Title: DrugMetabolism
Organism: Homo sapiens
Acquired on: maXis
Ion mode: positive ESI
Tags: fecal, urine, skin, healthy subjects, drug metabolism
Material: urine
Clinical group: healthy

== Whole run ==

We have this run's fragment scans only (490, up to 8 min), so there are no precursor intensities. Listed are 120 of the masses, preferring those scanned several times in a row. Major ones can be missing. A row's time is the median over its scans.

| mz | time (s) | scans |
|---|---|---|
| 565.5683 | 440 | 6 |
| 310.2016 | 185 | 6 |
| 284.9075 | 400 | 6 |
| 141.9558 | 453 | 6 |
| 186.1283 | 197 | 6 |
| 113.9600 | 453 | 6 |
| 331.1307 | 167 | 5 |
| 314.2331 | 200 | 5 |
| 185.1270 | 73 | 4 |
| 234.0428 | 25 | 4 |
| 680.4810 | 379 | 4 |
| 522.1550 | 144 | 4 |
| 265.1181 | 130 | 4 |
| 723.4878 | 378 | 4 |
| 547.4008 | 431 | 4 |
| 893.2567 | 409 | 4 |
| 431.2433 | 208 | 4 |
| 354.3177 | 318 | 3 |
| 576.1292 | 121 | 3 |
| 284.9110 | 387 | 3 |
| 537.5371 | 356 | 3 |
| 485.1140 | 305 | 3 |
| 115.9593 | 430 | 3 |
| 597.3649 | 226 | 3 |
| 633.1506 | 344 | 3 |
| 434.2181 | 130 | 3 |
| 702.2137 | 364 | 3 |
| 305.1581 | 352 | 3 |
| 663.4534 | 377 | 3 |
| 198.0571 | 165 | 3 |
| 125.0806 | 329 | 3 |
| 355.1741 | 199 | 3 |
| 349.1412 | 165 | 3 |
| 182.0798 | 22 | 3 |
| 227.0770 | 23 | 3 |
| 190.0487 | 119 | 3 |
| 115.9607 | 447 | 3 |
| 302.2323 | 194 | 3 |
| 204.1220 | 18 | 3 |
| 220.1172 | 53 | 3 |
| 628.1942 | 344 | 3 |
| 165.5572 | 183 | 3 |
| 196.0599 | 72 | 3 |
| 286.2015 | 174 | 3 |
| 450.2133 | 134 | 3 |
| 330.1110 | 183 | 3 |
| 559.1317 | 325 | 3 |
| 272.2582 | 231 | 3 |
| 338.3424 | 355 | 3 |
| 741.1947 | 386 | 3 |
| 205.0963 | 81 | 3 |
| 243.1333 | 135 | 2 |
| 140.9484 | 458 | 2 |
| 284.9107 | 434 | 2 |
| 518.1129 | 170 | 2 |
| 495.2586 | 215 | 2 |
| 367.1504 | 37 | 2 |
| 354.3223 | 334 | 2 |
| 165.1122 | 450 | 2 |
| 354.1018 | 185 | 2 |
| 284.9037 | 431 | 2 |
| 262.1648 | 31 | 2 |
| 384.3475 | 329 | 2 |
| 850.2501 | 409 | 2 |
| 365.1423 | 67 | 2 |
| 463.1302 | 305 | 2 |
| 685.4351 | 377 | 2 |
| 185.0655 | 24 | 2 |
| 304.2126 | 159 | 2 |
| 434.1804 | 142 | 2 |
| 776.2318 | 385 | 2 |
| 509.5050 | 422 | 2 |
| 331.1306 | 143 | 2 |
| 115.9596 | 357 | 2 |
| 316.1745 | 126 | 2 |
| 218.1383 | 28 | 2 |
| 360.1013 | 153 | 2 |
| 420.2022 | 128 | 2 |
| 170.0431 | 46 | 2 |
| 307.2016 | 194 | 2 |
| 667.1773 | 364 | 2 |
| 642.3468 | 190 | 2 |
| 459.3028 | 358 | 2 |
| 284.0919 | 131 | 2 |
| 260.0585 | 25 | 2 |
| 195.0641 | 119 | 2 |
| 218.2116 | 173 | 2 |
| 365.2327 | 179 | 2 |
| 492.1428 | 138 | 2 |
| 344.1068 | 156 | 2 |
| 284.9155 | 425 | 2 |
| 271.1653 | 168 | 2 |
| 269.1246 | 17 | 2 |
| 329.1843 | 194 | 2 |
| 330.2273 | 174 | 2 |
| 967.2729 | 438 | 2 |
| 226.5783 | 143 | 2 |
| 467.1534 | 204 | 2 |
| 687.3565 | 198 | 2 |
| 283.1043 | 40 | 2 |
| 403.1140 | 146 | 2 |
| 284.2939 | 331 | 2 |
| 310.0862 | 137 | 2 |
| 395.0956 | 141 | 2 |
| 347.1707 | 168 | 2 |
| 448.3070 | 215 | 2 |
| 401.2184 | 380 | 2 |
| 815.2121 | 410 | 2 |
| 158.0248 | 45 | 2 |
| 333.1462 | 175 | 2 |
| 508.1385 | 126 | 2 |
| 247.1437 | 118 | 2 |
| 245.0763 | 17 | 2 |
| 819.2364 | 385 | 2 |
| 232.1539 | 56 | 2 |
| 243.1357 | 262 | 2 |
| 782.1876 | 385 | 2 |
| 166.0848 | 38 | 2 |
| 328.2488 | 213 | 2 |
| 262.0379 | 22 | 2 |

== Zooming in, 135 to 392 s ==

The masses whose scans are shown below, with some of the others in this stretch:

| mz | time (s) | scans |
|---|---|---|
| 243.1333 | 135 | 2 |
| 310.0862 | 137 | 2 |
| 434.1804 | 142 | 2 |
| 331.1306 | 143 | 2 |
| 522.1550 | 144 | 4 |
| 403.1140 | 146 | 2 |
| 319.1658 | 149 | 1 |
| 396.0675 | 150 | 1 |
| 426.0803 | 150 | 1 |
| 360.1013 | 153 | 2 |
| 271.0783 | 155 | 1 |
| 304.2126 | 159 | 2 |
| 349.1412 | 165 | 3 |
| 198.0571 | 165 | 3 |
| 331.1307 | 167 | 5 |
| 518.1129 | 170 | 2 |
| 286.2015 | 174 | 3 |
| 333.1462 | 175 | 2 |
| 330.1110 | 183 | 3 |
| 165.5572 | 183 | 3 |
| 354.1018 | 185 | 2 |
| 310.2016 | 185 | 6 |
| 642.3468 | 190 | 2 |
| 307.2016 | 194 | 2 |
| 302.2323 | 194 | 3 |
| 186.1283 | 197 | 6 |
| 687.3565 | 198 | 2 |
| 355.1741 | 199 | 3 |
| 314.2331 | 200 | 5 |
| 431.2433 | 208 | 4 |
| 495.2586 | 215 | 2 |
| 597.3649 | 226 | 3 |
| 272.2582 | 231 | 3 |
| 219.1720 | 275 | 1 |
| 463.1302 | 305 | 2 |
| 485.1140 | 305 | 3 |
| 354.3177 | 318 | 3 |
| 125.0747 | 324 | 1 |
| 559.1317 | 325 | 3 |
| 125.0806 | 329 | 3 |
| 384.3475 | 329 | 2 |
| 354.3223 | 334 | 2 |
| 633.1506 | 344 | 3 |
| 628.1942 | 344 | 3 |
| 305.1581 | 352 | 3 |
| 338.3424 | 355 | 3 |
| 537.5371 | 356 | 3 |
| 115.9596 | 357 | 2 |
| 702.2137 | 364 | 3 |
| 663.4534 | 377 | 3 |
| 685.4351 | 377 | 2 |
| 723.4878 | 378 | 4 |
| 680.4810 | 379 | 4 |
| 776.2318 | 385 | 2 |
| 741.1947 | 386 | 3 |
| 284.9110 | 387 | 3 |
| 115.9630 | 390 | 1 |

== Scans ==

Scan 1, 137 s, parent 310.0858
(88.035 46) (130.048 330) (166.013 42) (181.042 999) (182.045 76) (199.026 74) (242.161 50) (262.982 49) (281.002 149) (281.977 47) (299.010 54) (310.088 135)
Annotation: Mass differences fit C5H7NO3 to 181.042. Formula candidates: C13H16N3O4S+, score 0.44. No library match.

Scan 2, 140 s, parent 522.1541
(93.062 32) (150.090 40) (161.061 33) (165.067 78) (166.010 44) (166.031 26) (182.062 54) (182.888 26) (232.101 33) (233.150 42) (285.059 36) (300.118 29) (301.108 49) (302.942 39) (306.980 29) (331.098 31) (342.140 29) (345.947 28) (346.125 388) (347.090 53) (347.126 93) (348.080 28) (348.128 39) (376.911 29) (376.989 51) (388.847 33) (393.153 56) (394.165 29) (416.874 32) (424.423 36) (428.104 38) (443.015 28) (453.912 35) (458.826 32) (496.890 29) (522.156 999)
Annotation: C23H28N3O9S+; most likely C23H27N3O9S as [M+H]+. No structure assigned. This scan alone may not settle the call. (p = 0.72).
Fragment ions: 150.090: C9H12NO+ | 165.067: C8H9N2O2+ | 166.031: C8H8NOS+ | 182.062: C9H12NOS+ | 348.080: C15H14N3O7+ | 393.153: C20H25O8+ | 394.165: C20H28NO5S+ | 428.104: C20H18N3O8+ | 522.156: C23H28N3O9S+ precursor

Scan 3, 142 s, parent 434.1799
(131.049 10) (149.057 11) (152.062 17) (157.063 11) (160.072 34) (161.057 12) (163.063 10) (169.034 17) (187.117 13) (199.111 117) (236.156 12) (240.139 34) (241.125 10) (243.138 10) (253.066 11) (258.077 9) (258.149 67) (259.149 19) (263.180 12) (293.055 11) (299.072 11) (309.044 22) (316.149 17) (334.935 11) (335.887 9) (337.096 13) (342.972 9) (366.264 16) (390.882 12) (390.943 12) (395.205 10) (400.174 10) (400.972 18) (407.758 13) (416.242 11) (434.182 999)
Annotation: Mass differences fit C6H8O6 to 258.149. Formula candidates: C22H28NO8+, score 0.39. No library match.

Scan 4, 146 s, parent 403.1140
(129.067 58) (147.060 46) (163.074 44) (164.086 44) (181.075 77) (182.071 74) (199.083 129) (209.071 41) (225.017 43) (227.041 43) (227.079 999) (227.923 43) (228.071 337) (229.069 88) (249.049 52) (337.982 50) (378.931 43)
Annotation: Mass differences fit C6H8O6 to 227.079. Formula candidates: C19H19N2O8+, score 0.19. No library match.

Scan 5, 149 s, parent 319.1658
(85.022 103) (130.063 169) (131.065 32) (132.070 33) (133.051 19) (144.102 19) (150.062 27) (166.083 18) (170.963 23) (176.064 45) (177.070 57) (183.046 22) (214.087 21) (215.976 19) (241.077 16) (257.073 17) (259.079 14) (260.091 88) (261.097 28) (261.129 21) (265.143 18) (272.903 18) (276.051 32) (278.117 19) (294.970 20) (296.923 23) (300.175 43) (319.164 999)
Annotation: Ion formula probably C17H23N2O4+. This scan alone may not settle the call.

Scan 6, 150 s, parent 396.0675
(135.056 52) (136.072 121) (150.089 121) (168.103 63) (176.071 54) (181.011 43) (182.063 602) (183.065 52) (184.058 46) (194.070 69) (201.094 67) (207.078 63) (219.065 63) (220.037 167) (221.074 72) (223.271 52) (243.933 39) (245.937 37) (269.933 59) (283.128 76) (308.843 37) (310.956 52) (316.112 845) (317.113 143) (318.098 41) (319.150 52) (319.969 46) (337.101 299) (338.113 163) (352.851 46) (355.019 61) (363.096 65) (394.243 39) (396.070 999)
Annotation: C16H18N3O5S2+; most likely C16H17N3O5S2 as [M+H]+. No structure assigned. (p = 0.79).
Fragment ions: 135.056: C7H7N2O+ | 136.072: C3H10N3O3+ | 168.103: C9H14NO2+ | 176.071: C10H10NO2+ | 182.063: C9H12NOS+ | 194.070: C12H8N3+ | 219.065: C12H11O4+ | 221.074: C11H13N2OS+ | 316.112: C16H18N3O2S+ (SO3 lost) | 396.070: C16H18N3O5S2+ precursor
Structure candidates for C16H17N3O5S2 [M+H]+, most likely first: COc1c(C)cnc(CSc2nc3ccc(OS(=O)(=O)O)cc3[nH]2)c1C (in silico), p=18% | not listed, p=82%

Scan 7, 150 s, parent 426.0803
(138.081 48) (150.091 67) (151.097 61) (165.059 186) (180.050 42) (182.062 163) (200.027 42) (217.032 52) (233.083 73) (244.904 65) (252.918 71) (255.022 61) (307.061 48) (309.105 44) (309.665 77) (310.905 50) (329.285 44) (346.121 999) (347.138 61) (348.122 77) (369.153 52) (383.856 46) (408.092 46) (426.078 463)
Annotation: C17H20N3O6S2+; most likely C17H19N3O6S2 as [M+H]+. No structure assigned. This scan alone may not settle the call. (p = 0.74).
Fragment ions: 150.091: C9H12NO+ | 165.059: C6H13O3S+ | 182.062: C9H12NOS+ | 200.027: C10H6N3S+ | 307.061: C15H15O5S+ | 309.105: C14H17N2O6+ | 346.121: C17H20N3O3S+ (SO3 lost) | 426.078: C17H20N3O6S2+ precursor

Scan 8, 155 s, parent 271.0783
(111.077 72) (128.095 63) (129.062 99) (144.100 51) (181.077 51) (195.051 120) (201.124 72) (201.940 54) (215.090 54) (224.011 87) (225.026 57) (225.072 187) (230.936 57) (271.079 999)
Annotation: The ion is C10H16NaO7+. This scan alone may not settle the call.

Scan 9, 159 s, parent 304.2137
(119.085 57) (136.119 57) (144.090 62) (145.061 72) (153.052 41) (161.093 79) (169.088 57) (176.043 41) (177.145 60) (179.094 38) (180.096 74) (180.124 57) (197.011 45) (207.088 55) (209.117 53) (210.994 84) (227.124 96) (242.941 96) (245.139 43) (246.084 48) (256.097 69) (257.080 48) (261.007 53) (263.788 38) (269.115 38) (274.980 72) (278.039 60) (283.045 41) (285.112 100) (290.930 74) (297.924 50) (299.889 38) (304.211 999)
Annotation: Ion formula probably C15H30NO5+. This scan alone may not settle the call.

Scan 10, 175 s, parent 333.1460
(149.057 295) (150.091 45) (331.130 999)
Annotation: Formula candidates: C17H21N2O5+, score 0.14. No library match.

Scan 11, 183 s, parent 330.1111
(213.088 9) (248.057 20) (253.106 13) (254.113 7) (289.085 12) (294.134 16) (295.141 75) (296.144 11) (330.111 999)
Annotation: Ion formula probably C16H17ClN5O+. (p = 0.63).
Fragment ions: 248.057: C12H11ClN3O+ (C4H6N2 lost) | 253.106: C14H13N4O+ (C2H4ClN lost) | 289.085: C14H14ClN4O+ (C2H3N lost) | 294.134: C16H16N5O+ (HCl lost) | 330.111: C16H17ClN5O+ precursor

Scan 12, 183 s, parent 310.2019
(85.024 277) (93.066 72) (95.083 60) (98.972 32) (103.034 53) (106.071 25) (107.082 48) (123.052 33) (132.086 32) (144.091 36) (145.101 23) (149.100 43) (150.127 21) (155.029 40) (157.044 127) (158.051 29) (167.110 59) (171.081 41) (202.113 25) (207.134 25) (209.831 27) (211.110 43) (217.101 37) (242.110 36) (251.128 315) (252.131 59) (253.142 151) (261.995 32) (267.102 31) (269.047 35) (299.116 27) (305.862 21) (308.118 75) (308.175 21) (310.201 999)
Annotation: Ion formula probably C17H28NO4+.

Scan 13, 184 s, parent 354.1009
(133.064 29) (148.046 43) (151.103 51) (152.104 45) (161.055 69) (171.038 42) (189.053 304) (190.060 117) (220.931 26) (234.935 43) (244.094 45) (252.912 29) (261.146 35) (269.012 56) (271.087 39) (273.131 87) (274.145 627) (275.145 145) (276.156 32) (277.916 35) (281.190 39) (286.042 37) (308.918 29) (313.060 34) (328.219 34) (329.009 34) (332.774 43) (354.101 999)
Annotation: Mass differences fit SO3 to 274.145. Low-mass fragments fit 171.038 C6H7N2O4+. No formula scored well. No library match.

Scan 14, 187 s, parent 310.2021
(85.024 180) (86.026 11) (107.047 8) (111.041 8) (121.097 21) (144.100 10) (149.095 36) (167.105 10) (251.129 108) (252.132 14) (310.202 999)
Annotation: Ion formula probably C17H28NO4+. This scan alone may not settle the call.

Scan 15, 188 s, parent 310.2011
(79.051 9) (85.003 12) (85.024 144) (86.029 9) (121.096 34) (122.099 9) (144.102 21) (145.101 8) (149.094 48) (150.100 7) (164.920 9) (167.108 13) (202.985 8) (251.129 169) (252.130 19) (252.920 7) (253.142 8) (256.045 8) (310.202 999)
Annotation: Tentatively the lipid CAR 10:3 (C17H27NO4, [M+H]+). (p = 0.59).
Fragment ions: 144.102: C7H14NO2+ | 145.101: C11H13+ | 149.094: C10H13O+ | 251.129: C14H19O4+ (C3H9N lost) | 253.142: C14H21O4+ (C3H7N lost) | 310.202: C17H28NO4+ precursor

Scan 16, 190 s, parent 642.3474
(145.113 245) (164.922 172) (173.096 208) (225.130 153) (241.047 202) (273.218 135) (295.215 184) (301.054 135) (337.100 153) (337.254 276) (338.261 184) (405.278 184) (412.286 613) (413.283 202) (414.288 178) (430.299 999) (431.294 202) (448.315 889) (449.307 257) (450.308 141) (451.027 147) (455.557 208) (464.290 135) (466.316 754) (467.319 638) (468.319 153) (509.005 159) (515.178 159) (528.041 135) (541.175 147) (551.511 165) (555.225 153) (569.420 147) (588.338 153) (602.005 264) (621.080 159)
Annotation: Ion formula probably C32H52NO12+. (p = 0.61).
Fragment ions: 173.096: C12H13O+ | 241.047: C14H9O4+ | 273.218: C19H29O+ | 301.054: C12H13O9+ | 413.283: C30H37O+ | 414.288: C22H40NO6+ | 450.308: C22H44NO8+ | 466.316: C26H44NO6+ | 467.319: C23H47O9+ | 588.338: C29H50NO11+ (C3H2O lost)
Structure candidates for C32H51NO12 [M+H]+, most likely first: CC(CCC(=O)NCC(=O)O)C1CCC2C3C(O)CC4CC(OC5OC(C(=O)O)C(O)C(O)C5O)CCC4(C)C3CC(O)C12C, p=23% | CC(CCC(=O)NCC(=O)O)C1CCC2C3CCC4CC(OC5OC(C(=O)O)C(O)C(O)C5O)CC(O)C4(C)C3CC(O)C12C, p=4% | not listed, p=73%

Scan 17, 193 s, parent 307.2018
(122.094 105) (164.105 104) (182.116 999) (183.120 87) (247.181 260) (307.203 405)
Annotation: C17H27N2O3+; most likely C17H26N2O3 as [M+H]+. No structure assigned. (p = 0.81).
Fragment ions: 164.105: C10H14NO+ | 182.116: C10H16NO2+ | 247.181: C15H23N2O+ (C2H4O2 lost)

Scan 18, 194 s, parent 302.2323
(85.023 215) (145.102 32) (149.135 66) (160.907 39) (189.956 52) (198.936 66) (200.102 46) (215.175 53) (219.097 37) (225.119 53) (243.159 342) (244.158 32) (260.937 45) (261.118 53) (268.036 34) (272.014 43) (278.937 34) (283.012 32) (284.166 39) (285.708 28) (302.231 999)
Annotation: The ion is C16H32NO4+. This scan alone may not settle the call.

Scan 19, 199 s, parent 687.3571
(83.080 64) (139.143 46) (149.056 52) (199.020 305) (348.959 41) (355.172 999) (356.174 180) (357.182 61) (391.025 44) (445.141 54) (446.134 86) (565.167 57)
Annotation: Ion formula probably C32H56NaO14+. This scan alone may not settle the call. (p = 0.84).
Fragment ions: 149.056: C7H10NaO2+ | 199.020: C6H8NaO6+

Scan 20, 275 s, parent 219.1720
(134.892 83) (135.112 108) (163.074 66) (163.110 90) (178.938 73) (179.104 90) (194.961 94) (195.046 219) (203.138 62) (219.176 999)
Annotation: Ion formula probably C15H23O+. This scan alone may not settle the call.

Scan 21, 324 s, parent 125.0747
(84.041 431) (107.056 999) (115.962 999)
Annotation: Likely inorganic or metal-containing ion. This scan alone may not settle the call. (p = 0.77)

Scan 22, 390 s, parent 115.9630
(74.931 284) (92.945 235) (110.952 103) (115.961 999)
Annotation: Likely inorganic or metal-containing ion. This scan alone may not settle the call. (p = 0.77)

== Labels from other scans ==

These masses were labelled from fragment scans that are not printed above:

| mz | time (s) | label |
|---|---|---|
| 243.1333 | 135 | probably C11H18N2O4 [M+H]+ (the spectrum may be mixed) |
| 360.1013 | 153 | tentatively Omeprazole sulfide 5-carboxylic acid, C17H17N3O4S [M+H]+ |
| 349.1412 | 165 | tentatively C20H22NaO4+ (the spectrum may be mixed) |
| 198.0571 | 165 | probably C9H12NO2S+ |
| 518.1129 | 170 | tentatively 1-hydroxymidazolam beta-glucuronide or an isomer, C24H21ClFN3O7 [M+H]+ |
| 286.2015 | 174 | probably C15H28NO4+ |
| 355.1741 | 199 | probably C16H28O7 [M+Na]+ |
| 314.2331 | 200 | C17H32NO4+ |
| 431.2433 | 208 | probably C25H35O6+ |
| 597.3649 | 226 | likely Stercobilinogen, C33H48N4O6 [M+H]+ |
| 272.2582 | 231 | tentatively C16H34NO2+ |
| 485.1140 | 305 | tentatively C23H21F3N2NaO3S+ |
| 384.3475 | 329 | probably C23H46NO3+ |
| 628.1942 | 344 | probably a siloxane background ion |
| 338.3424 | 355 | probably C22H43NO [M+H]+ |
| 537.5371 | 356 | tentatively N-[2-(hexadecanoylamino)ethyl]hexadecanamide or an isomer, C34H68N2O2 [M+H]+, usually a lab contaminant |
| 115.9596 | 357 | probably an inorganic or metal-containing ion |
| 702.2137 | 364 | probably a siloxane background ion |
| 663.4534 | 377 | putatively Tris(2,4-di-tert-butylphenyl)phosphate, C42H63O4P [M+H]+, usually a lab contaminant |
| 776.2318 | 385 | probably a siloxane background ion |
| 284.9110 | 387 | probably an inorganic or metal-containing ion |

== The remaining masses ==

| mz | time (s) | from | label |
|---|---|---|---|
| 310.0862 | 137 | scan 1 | unknown |
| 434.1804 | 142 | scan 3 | unknown |
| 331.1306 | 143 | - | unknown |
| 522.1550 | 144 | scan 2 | probably C23H27N3O9S [M+H]+ |
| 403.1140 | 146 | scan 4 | unknown |
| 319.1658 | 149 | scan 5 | tentatively C17H23N2O4+ |
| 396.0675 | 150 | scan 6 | probably C16H17N3O5S2 [M+H]+ |
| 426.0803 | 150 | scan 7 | probably C17H19N3O6S2 [M+H]+ |
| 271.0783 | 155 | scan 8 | probably C10H16NaO7+ |
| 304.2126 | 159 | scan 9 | tentatively C15H30NO5+ |
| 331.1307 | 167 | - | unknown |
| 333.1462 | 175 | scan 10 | unknown |
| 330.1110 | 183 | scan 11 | tentatively C16H17ClN5O+ |
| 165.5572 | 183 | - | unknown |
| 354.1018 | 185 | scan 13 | unknown |
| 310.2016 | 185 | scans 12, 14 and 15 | tentatively CAR 10:3, C17H27NO4 [M+H]+ |
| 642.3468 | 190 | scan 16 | tentatively C32H52NO12+ |
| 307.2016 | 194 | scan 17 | probably C17H26N2O3 [M+H]+ |
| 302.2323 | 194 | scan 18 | probably C16H32NO4+ |
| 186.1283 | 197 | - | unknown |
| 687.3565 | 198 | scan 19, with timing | probably [2M+Na]+ of the molecule that gives 355.1741 (C16H28O7) |
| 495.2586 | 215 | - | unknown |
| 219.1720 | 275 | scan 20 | tentatively C15H23O+ |
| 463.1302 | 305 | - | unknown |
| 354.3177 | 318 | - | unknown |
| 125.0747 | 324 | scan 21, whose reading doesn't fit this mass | unknown |
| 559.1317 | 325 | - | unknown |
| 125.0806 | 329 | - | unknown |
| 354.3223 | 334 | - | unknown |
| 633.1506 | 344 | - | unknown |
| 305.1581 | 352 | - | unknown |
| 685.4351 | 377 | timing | probably [M+Na]+ of the molecule that gives 663.4534 (putatively Tris(2,4-di-tert-butylphenyl)phosphate), usually a lab contaminant |
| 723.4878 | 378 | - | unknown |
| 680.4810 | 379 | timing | probably [M+NH4]+ of the molecule that gives 663.4534 (putatively Tris(2,4-di-tert-butylphenyl)phosphate), usually a lab contaminant |
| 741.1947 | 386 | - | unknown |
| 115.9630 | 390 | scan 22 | probably an inorganic or metal-containing ion |

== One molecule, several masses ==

- At 199 s, 2 masses probably come from one molecule, C16H28O7: 355.1741 [M+Na]+ and 687.3565 [2M+Na]+.
- At 377 s, 3 masses probably come from one molecule, putatively Tris(2,4-di-tert-butylphenyl)phosphate (C42H63O4P), usually a lab contaminant: 663.4534 [M+H]+, 685.4351 [M+Na]+ and 680.4810 [M+NH4]+.